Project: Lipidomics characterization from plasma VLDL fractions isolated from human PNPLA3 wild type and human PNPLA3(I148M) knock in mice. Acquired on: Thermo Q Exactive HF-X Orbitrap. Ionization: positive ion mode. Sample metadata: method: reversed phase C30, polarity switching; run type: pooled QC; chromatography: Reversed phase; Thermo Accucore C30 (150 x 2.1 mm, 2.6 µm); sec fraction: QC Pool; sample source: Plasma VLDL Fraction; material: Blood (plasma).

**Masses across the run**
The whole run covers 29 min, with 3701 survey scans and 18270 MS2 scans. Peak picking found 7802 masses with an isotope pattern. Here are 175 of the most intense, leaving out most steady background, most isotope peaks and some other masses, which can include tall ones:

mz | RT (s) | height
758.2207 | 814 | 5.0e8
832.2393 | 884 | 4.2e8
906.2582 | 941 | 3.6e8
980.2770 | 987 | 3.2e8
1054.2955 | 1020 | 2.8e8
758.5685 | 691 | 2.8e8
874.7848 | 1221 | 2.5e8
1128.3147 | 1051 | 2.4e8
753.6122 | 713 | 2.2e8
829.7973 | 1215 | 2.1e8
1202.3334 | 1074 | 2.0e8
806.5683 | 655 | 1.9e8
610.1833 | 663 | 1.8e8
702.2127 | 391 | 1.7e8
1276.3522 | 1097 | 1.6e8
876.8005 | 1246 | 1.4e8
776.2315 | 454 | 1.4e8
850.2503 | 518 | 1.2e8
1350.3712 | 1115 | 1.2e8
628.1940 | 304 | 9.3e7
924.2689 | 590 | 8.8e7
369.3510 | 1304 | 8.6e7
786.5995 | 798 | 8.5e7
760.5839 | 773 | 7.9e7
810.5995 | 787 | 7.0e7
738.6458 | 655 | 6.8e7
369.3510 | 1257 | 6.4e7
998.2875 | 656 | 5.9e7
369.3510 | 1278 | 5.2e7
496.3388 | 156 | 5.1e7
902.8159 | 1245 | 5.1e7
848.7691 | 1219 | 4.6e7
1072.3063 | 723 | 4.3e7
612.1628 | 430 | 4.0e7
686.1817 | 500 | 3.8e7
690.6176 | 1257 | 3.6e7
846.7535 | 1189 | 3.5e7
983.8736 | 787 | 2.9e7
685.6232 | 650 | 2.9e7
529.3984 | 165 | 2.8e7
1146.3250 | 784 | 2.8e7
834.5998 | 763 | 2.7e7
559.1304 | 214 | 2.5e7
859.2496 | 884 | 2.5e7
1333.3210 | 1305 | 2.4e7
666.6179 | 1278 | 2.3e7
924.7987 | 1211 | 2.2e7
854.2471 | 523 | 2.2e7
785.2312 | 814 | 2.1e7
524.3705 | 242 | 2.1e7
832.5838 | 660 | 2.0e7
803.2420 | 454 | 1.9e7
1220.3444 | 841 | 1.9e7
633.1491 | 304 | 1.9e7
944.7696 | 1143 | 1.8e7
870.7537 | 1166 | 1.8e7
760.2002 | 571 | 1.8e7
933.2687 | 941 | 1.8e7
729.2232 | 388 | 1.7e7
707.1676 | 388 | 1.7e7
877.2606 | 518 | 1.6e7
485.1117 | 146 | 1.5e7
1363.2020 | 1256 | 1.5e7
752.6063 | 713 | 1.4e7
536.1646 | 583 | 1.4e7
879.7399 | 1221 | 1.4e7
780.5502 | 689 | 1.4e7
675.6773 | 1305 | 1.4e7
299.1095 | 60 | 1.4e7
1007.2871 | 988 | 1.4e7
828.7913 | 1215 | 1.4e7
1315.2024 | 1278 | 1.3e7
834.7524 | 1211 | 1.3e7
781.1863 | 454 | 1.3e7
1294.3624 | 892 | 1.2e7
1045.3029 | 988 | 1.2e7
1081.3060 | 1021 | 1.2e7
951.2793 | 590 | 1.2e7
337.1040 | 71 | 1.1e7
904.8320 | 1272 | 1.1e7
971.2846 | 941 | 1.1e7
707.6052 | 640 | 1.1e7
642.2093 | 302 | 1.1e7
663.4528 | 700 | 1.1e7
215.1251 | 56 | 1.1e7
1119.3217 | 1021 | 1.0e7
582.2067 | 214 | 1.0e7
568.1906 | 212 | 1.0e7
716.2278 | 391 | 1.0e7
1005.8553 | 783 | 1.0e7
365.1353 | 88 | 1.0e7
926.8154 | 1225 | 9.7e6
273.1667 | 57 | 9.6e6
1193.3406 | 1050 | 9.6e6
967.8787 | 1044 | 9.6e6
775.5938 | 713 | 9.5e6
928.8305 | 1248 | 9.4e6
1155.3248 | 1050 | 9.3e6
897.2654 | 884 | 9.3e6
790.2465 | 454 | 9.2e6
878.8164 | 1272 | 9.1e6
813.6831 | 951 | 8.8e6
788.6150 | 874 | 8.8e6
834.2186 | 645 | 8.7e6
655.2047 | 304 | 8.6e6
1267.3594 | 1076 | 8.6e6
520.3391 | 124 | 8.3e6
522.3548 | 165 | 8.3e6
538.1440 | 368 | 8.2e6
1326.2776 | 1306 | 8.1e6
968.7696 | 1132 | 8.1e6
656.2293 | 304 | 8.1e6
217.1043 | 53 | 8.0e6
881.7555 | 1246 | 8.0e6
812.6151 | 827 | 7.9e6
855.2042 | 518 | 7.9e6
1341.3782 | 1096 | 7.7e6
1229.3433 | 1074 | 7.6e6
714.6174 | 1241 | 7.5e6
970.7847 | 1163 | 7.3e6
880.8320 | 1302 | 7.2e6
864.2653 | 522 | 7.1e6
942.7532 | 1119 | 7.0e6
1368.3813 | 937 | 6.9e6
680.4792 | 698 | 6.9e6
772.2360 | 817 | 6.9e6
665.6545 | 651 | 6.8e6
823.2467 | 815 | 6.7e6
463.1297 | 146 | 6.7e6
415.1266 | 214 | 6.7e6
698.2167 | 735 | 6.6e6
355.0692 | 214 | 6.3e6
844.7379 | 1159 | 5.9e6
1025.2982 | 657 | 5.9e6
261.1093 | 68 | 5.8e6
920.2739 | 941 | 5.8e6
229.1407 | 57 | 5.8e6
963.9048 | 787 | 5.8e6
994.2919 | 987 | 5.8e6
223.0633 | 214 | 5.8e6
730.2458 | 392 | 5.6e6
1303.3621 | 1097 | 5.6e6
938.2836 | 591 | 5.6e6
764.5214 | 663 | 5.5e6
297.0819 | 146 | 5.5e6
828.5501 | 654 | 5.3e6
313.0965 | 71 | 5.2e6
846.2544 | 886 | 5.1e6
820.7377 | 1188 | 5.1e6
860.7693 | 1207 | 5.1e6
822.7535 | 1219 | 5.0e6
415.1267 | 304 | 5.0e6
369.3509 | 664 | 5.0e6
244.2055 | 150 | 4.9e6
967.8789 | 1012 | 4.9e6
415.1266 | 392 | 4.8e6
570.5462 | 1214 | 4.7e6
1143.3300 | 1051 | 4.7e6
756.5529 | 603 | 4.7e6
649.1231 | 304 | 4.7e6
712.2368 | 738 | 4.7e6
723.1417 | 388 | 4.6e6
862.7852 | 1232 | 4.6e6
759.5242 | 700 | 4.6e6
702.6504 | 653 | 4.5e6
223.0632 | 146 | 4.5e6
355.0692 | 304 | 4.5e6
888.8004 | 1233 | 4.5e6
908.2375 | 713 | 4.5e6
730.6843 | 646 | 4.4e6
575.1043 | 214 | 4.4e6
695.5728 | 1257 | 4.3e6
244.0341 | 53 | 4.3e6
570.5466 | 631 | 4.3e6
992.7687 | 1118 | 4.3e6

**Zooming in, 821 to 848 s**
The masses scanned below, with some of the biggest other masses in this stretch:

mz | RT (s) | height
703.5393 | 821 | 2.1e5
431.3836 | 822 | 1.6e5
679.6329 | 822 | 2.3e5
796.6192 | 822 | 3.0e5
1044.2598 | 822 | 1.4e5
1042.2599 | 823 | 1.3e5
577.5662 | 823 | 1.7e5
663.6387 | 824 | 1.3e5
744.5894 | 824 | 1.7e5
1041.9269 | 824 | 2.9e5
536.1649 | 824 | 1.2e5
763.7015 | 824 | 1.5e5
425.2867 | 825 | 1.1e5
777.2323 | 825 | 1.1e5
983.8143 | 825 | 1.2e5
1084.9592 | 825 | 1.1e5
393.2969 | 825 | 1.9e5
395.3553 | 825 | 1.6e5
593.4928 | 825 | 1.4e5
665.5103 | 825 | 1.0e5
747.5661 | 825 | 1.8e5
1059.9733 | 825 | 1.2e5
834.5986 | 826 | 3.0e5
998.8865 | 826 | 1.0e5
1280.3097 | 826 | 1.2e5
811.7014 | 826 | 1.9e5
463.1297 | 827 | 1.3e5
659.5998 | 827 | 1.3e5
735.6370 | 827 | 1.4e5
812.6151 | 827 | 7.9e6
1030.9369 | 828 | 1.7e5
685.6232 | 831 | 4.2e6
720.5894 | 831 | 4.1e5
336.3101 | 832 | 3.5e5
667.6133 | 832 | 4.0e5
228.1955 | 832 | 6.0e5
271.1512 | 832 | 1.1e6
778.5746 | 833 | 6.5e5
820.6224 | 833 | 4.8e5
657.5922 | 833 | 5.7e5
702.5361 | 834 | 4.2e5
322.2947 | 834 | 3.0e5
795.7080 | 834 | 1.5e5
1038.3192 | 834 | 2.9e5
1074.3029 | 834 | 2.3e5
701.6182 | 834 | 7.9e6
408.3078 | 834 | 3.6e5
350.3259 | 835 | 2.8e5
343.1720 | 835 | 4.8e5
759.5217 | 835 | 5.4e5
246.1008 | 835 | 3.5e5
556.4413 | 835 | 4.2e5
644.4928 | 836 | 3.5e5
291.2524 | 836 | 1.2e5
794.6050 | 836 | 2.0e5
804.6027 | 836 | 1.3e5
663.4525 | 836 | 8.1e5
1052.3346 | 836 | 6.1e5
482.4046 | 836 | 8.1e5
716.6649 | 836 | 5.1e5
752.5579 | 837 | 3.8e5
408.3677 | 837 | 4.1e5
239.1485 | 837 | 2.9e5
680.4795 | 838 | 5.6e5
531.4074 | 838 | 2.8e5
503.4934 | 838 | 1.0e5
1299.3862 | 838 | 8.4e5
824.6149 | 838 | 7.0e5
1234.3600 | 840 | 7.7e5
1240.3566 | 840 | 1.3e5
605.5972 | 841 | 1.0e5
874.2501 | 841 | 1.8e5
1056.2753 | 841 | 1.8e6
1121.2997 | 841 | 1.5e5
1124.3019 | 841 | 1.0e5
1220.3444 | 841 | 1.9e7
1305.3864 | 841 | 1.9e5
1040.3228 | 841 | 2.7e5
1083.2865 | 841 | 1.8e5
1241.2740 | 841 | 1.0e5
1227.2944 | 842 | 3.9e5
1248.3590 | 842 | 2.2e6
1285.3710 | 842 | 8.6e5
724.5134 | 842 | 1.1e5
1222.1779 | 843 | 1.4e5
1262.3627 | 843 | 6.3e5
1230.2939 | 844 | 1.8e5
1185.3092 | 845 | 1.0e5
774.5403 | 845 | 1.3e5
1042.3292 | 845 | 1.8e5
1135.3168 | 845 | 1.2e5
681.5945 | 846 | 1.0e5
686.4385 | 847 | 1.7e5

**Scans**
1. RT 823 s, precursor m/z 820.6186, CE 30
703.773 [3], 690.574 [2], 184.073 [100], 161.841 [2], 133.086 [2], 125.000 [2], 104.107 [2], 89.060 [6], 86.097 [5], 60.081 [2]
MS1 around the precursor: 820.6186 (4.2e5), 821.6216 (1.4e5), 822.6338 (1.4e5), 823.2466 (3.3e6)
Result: Level 3: PC O-40:6 | C48H86NO7P | [M+H]+.
Fragment ions:
- 184.073: C5H15NO4P+
- 86.097: C5H12N+

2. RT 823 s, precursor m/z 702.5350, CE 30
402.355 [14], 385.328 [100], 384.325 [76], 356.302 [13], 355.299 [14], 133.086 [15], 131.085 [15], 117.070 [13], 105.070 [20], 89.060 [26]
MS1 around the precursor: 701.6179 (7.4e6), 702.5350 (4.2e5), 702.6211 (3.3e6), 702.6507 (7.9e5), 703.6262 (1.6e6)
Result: Tentative composition C35H76NO12+. This spectrum alone may not be enough to confirm it. The spectrum may be mixed.
Chance of each structure for C35H72O12 [M+NH4]+:
- CCCCCCCCCCCCCOCCOCCOCCOCCOCCOCCOCCOCCOCCOCCOCCO 33%
- none of these 67%
Fragment ions:
- 355.299: C25H39O+
- 133.086: C6H13O3+
- 131.085: C10H11+
- 117.070: C9H9+
- 105.070: C8H9+
- 89.060: C4H9O2+

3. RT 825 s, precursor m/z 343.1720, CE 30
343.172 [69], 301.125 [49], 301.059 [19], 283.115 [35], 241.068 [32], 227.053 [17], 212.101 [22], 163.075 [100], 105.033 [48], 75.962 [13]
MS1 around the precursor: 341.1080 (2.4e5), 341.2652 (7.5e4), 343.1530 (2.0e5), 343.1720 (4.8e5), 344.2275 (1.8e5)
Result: Precursor loses C3H6 to 301.125.

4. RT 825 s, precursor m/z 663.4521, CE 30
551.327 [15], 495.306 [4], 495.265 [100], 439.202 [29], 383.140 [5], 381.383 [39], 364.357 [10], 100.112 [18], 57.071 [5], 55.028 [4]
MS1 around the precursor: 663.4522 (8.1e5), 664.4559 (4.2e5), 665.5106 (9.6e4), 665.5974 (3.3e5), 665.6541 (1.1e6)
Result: Tentative composition C42H64O4P+. A better scan would help confirm this.

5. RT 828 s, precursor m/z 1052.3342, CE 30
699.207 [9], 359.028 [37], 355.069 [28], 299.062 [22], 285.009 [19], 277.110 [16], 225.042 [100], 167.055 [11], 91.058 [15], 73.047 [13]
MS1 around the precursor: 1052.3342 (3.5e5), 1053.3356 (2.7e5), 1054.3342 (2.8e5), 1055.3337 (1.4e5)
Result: Likely siloxane background ion.

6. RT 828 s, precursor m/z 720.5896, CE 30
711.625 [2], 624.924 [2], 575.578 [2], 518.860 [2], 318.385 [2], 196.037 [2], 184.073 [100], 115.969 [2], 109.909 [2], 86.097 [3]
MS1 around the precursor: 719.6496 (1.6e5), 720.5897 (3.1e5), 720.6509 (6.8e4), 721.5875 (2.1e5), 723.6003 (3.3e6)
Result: [M+H]+ of PC O-32:0, C40H82NO7P (rule-based lipid annotation).
Fragment ions:
- 184.073: C5H15NO4P+

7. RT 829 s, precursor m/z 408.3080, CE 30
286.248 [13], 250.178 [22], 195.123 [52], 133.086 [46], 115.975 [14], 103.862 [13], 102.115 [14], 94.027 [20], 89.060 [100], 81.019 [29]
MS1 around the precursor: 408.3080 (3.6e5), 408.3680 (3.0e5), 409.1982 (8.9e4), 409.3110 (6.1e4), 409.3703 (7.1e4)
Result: Fragments with one fitting formula: 133.086 C6H13O3+, 89.060 C4H9O2+. Often a marker: 133.086 (polyethylene glycol unit), 89.060 (polyethylene glycol unit); isomers are possible.

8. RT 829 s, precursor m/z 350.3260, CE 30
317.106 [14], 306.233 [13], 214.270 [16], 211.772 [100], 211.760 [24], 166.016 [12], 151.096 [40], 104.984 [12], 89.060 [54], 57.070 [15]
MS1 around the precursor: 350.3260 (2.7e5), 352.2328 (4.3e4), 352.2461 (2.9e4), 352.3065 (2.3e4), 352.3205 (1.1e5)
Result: Ion formula C19H44NO4+; adduct and structure open. Much of the strong signal is not assigned to this ion.

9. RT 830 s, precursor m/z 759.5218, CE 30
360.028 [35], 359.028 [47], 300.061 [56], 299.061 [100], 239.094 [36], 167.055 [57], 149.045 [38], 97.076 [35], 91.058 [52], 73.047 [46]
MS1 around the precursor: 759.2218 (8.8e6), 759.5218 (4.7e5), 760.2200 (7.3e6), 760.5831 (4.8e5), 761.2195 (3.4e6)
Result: Fragments with one fitting formula: 149.045 C5H9O5+, 97.076 C5H9N2+. The spectrum may be mixed.

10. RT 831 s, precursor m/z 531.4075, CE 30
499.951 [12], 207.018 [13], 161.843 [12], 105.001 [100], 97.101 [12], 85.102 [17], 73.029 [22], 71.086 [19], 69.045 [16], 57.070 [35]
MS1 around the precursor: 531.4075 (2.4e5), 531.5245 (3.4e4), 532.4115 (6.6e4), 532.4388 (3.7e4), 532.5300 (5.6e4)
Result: Tentative composition C30H59O5S+.
Chance of each structure for C30H58O5S [M+H]+:
- Didodecyl 3,3'-sulphinylbispropionate, CCCCCCCCCCCCOC(=O)CC[S+]([O-])CCC(=O)OCCCCCCCCCCCC 14%
- CCCCCCCCCCCCOC(=O)CCSCCC(=O)OCCCCCCCCCCCCO (in silico) 3%
- none of these 83%
Fragment ions:
- 105.001: C3H5O2S+
- 97.101: C7H13+
- 85.102: C6H13+
- 73.029: C3H5O2+
- 71.086: C5H11+
- 57.070: C4H9+

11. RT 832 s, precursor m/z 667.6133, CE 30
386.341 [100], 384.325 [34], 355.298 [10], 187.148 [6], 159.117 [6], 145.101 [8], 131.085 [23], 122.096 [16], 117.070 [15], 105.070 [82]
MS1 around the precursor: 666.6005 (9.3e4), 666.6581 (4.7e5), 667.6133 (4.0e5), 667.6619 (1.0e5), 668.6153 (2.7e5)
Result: Fragments with one fitting formula: 159.117 C12H15+, 145.101 C11H13+, 131.085 C10H11+, 122.096 C8H12N+, 117.070 C9H9+, 105.070 C8H9+.

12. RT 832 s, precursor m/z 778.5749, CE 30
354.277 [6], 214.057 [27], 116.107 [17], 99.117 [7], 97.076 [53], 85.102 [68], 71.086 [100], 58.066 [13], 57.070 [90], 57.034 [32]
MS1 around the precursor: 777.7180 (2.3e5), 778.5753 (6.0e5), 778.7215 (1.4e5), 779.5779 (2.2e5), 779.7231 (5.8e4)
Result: Fragments with one fitting formula: 116.107 C6H14NO+, 99.117 C7H15+, 97.076 C5H9N2+, 85.102 C6H13+, 71.086 C5H11+.

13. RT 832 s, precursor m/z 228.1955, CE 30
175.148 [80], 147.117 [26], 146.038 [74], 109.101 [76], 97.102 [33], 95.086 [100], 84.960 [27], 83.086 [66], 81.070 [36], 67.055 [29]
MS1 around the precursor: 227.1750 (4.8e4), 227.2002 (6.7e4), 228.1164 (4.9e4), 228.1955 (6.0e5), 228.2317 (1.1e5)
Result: Ion formula C13H26NO2+; adduct and structure open. Likely class: Fatty Acyls.
Fragment ions:
- 175.148: C13H19+ loss of 2 H2O + NH3
- 147.117: C11H15+
- 109.101: C8H13+
- 97.102: C7H13+
- 95.086: C7H11+
- 83.086: C6H11+
- 81.070: C6H9+
- 67.055: C5H7+

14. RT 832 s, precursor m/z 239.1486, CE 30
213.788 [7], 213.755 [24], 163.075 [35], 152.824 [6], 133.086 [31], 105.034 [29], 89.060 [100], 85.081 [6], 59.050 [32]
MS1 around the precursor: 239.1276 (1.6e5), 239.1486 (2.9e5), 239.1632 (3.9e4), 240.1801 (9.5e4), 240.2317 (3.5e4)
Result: Ion formula C10H23O6+; adduct and structure open. May be an in-source fragment.
Fragment ions:
- 133.086: C6H13O3+
- 105.034: C7H5O+
- 89.060: C4H9O2+
- 59.050: C3H7O+

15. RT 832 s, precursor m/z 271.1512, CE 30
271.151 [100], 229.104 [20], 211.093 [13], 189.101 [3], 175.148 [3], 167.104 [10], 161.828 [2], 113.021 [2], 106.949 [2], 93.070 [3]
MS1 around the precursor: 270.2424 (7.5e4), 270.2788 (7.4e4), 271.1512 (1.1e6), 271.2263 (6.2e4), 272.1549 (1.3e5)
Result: Precursor loses C3H6 to 229.104. Fragments with one fitting formula: 93.070 C7H9+.

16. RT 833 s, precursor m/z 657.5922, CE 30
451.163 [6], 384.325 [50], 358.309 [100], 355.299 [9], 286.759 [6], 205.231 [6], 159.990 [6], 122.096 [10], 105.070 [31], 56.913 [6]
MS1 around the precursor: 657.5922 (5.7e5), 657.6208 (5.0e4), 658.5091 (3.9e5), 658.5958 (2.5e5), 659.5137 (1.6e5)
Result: Tentative composition C42H77N2O3+.

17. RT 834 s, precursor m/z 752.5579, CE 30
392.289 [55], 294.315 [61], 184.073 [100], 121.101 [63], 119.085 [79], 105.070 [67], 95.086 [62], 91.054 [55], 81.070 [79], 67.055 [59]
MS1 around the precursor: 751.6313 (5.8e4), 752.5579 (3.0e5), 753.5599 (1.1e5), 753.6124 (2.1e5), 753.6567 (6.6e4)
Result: Ion formula C43H79NO7P+; adduct and structure open. Likely class: Glycerophospholipids.
Fragment ions:
- 294.315: C20H40N+
- 184.073: C5H15NO4P+
- 121.101: C9H13+
- 119.085: C9H11+
- 105.070: C8H9+
- 95.086: C7H11+
- 91.054: C7H7+
- 81.070: C6H9+
- 67.055: C5H7+

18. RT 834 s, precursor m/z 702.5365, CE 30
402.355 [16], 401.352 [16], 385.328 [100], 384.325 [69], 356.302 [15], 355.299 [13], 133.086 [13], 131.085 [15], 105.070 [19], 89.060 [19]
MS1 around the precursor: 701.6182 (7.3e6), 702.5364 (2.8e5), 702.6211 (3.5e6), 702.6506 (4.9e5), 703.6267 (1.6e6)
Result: Fragments with one fitting formula: 133.086 C6H13O3+, 131.085 C10H11+, 105.070 C8H9+, 89.060 C4H9O2+. Often a marker: 89.060 (polyethylene glycol unit); isomers are possible. The spectrum may be mixed.

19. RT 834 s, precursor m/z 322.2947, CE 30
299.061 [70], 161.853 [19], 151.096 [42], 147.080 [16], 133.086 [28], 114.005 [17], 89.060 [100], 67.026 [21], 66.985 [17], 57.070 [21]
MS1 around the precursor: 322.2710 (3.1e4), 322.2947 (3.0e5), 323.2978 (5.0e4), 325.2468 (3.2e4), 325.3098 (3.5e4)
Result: Tentative composition C17H40NO4+. This spectrum alone may not be enough to confirm it.

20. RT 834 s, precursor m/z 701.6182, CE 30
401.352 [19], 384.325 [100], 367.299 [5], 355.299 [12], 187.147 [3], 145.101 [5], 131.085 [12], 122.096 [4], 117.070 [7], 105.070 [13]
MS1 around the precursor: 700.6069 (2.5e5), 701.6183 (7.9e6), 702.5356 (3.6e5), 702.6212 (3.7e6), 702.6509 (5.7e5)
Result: Tentative composition C44H81N2O4+. Likely class: Fatty Acyls.
Chance of each structure for C44H80N2O4 [M+H]+:
- CCCCCCC(O)CCCCCCCCCCC(=O)NCc1cccc(CNC(=O)CCCCCCCCCCC(O)CCCCCC)c1 51%
- none of these 49%
Fragment ions:
- 367.299: C26H39O+
- 355.299: C25H39O+
- 145.101: C11H13+
- 131.085: C10H11+
- 122.096: C8H12N+
- 117.070: C9H9+
- 105.070: C8H9+

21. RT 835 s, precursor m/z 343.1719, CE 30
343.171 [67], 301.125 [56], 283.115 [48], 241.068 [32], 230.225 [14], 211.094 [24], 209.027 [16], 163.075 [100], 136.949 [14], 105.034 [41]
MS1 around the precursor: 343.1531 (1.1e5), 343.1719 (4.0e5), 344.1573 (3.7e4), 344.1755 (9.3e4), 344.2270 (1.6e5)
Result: Formula candidates: C21H27O2S+ 0.35; C15H28NaO7+ 0.12. Precursor loses C3H6 to 301.125.

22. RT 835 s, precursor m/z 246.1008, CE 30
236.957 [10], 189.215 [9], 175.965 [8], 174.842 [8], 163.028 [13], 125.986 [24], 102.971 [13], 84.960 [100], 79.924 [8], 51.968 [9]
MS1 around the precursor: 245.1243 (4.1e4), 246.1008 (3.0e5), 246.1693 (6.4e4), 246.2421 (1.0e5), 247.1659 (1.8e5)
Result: Reads as calcium adduct ion (CaC9H20NO4+).

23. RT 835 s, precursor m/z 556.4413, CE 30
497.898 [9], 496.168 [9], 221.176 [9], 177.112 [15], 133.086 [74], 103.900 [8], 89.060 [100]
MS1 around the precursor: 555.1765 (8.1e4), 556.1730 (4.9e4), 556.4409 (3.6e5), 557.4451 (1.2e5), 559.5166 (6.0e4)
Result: [M+NH4]+ of C28H58O9; a weak lead is Octaethylene glycol monododecyl ether, CCCCCCCCCCCCOCCOCCOCCOCCOCCOCCOCCOCCO or something close to it. Likely class: Organooxygen compounds.
Chance of each structure for C28H58O9 [M+NH4]+:
- Octaethylene glycol monododecyl ether, CCCCCCCCCCCCOCCOCCOCCOCCOCCOCCOCCOCCO 40%
- none of these 60%
Fragment ions:
- 221.176: C11H25O4+
- 177.112: C8H17O4+
- 133.086: C6H13O3+
- 89.060: C4H9O2+

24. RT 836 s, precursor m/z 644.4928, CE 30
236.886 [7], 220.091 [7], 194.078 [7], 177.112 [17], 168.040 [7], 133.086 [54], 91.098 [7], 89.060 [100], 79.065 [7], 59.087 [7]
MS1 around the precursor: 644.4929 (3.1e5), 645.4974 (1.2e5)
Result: C32H70NO11+; most likely C32H66O11 as [M+NH4]+. No structure assigned. Likely class: Organooxygen compounds.
Chance of each structure for C32H66O11 [M+NH4]+:
- CCCCCCCCCCCCOCCOCCOCCOCCOCCOCCOCCOCCOCCOCCO 20%
- CC(C)CC(C)CC(CC(C)C)OCCOCCOCCOCCOCCOCCOCCOCCOCCOCCO 6%
- CCCCCCCCCCC(C)OCCOCCOCCOCCOCCOCCOCCOCCOCCOCCO (in silico) 4%
- none of these 70%
Fragment ions:
- 177.112: C8H17O4+
- 133.086: C6H13O3+
- 89.060: C4H9O2+

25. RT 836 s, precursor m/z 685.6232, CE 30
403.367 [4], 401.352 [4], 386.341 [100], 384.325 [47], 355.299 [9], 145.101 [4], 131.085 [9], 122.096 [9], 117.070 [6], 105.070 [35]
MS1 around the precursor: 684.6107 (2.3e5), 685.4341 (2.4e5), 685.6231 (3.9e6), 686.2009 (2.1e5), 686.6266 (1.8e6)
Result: Tentative composition C44H81N2O3+.

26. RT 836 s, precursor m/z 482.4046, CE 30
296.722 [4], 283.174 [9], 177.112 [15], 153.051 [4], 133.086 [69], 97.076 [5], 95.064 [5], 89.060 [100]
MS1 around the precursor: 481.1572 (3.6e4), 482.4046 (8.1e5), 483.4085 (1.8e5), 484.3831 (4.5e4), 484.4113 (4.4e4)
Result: C25H56NO7+; most likely C25H52O7 as [M+NH4]+. No structure assigned. Likely class: Organooxygen compounds.
Chance of each structure for C25H52O7 [M+NH4]+:
- CCCCCCCCCCCCCOCCOCCOCCOCCOCCOCCO 28%
- CCCCCCCCCCCC(C)OCCOCCOCCOCCOCCOCCO (in silico) 6%
- none of these 66%

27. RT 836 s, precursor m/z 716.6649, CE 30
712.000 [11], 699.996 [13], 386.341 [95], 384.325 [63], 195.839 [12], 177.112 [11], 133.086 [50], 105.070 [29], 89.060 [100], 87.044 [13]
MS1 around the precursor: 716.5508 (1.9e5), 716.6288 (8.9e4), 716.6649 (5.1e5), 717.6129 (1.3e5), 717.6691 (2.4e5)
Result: Fragments with one fitting formula: 133.086 C6H13O3+, 105.070 C8H9+, 89.060 C4H9O2+, 87.044 C4H7O2+. Often a marker: 133.086 (polyethylene glycol unit), 89.060 (polyethylene glycol unit); isomers are possible.

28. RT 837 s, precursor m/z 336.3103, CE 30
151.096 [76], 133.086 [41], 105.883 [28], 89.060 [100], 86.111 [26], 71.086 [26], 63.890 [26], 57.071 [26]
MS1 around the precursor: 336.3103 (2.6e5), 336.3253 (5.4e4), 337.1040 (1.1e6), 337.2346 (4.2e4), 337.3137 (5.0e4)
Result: Triethylene Glycol Monododecyl Ether, CCCCCCCCCCCCOCCOCCOCCO or a close isomer (C18H38O4, [M+NH4]+). Likely class: Organooxygen compounds.
Chance of each structure for C18H38O4 [M+NH4]+:
- Triethylene Glycol Monododecyl Ether, CCCCCCCCCCCCOCCOCCOCCO 37%
- 2-[2-[2-(10-methylundecoxy)ethoxy]ethoxy]ethanol, CC(C)CCCCCCCCCOCCOCCOCCO 3%
- none of these 60%
Fragment ions:
- 151.096: C6H15O4+
- 71.086: C5H11+
- 57.071: C4H9+

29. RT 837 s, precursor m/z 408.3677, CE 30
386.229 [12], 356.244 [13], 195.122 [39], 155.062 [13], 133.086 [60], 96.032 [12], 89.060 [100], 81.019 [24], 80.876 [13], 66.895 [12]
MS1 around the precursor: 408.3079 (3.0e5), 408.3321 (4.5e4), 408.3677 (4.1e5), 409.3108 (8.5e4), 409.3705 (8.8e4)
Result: [M+NH4]+ of C22H46O5; a weak lead is 2-[2-[2-(2-tetradecoxyethoxy)ethoxy]ethoxy]ethanol, CCCCCCCCCCCCCCOCCOCCOCCOCCO or something close to it. Likely class: Organooxygen compounds.
Chance of each structure for C22H46O5 [M+NH4]+:
- 2-[2-[2-(2-tetradecoxyethoxy)ethoxy]ethoxy]ethanol, CCCCCCCCCCCCCCOCCOCCOCCOCCO 36%
- none of these 64%
Fragment ions:
- 195.122: C8H19O5+

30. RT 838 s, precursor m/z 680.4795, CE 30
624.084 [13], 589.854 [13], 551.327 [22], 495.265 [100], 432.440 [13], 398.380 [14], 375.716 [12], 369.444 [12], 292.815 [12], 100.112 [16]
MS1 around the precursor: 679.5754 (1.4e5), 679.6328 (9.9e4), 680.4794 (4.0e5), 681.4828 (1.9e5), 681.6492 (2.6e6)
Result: Tentative composition C42H67NO4P+. This ion alone may not settle the call.

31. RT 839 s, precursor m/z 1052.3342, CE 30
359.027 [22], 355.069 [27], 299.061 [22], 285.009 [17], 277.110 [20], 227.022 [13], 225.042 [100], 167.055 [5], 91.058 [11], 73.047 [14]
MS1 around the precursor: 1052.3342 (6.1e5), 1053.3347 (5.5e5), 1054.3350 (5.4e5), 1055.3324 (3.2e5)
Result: Likely siloxane background ion.

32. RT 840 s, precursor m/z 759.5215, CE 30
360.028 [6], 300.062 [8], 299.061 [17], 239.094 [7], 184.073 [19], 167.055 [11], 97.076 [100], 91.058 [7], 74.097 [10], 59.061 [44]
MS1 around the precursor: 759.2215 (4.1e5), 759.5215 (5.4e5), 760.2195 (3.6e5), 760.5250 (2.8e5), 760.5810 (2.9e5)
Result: Likely siloxane background ion. A better scan would help confirm this. The spectrum may be mixed.

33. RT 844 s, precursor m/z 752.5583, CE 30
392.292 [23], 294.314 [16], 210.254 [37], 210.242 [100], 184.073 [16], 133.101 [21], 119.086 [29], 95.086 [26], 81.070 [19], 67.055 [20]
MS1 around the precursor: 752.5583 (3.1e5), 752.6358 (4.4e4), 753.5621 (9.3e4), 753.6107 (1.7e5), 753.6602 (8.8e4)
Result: Ion formula C43H79NO7P+; adduct and structure open. A better scan would help confirm this.

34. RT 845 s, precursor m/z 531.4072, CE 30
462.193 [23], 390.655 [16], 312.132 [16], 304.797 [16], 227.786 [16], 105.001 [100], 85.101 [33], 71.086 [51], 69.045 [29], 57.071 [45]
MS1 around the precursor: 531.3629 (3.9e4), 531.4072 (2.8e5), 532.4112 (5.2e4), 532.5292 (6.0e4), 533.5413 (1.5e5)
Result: Fragments with one fitting formula: 85.101 C6H13+, 71.086 C5H11+, 69.045 C3H5N2+.

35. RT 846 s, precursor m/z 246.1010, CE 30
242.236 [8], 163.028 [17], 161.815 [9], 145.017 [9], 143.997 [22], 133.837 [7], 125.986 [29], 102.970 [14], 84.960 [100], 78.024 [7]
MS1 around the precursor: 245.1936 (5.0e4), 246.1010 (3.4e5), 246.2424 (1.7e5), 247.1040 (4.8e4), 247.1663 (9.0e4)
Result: Reads as calcium adduct ion (CaC9H20NO4+).

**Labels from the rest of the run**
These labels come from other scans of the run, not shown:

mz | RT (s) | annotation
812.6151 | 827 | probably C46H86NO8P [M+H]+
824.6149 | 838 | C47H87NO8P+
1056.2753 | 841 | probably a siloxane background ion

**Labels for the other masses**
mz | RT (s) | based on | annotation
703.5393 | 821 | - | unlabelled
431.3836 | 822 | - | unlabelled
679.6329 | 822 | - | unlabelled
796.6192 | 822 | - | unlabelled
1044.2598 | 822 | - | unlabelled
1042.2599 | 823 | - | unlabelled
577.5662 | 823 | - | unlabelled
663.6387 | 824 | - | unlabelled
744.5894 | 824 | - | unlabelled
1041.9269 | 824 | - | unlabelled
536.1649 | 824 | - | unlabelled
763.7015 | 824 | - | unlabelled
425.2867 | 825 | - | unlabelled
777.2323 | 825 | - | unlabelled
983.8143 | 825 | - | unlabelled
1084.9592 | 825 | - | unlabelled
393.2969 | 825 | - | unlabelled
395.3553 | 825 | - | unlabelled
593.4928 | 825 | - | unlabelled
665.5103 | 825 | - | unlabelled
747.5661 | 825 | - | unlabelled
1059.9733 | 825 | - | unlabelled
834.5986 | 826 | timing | probably [M+Na]+ of the molecule that gives 812.6151 (C46H86NO8P)
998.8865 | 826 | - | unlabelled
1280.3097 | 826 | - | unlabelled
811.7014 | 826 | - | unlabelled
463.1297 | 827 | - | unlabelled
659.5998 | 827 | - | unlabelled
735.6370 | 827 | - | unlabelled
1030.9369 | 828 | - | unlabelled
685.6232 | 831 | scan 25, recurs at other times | tentatively C44H81N2O3+ (perhaps background, or a peak's tail)
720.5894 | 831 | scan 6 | PC O-32:0, C40H82NO7P [M+H]+
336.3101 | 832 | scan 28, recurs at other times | Triethylene Glycol Monododecyl Ether or an isomer, C18H38O4 [M+NH4]+, usually a lab contaminant (perhaps background, or a peak's tail)
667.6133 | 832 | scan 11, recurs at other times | unlabelled (perhaps background, or a peak's tail)
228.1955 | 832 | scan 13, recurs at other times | C13H26NO2+ (perhaps background, or a peak's tail)
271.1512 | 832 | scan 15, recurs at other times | unlabelled (perhaps background, or a peak's tail)
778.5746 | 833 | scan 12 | unlabelled
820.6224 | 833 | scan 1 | PC O-40:6, C48H86NO7P [M+H]+
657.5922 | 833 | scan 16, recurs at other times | tentatively C42H77N2O3+ (perhaps background, or a peak's tail)
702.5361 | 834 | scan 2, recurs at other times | tentatively C35H76NO12+ (the spectrum may be mixed) (perhaps background, or a peak's tail)
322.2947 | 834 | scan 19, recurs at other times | tentatively C17H40NO4+ (perhaps background, or a peak's tail)
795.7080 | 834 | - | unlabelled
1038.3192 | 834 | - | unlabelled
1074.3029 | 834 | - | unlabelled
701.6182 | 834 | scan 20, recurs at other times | tentatively C44H81N2O4+ (perhaps background, or a peak's tail)
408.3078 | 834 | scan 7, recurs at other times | unlabelled (perhaps background, or a peak's tail)
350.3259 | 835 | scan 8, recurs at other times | probably C19H44NO4+ (the spectrum may be mixed) (perhaps background, or a peak's tail)
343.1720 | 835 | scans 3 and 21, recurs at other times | unlabelled (perhaps background, or a peak's tail)
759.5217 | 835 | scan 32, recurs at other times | probably a siloxane background ion (perhaps background, or a peak's tail)
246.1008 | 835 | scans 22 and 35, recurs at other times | probably a calcium adduct ion (perhaps background, or a peak's tail)
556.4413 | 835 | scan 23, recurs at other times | tentatively Octaethylene glycol monododecyl ether or an isomer, C28H58O9 [M+NH4]+, usually a lab contaminant (perhaps background, or a peak's tail)
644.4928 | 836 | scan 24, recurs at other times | probably C32H66O11 [M+NH4]+ (perhaps background, or a peak's tail)
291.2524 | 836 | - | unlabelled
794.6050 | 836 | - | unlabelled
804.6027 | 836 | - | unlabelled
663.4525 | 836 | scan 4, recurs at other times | tentatively C42H64O4P+ (perhaps background, or a peak's tail)
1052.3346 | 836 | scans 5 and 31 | probably a siloxane background ion
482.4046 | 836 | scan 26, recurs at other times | probably C25H52O7 [M+NH4]+ (perhaps background, or a peak's tail)
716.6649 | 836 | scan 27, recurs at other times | unlabelled (perhaps background, or a peak's tail)
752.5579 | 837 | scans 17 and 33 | C43H79NO7P+
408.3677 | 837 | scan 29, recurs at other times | tentatively 2-[2-[2-(2-tetradecoxyethoxy)ethoxy]ethoxy]ethanol or an isomer, C22H46O5 [M+NH4]+, usually a lab contaminant (perhaps background, or a peak's tail)
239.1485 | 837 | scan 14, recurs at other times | C10H23O6+ (perhaps background, or a peak's tail)
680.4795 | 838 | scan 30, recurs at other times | tentatively C42H67NO4P+ (perhaps background, or a peak's tail)
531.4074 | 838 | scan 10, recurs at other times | tentatively C30H59O5S+ (perhaps background, or a peak's tail)
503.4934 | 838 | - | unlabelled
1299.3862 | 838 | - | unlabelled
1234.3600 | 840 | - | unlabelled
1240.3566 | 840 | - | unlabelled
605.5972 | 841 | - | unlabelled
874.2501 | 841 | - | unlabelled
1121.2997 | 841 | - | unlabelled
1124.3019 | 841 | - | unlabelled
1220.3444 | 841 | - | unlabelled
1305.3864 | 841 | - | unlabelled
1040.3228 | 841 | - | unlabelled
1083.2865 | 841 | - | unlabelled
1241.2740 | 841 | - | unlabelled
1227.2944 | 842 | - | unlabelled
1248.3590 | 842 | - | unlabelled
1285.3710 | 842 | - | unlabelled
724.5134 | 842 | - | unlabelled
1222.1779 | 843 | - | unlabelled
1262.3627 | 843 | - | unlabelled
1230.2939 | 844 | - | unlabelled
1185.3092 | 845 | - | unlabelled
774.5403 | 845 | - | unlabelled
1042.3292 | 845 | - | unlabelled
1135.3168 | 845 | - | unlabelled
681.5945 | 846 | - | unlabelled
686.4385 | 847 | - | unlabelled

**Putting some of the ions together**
- At 827 s, 2 masses probably come from one molecule, C46H86NO8P: 812.6151 [M+H]+ and 834.5986 [M+Na]+.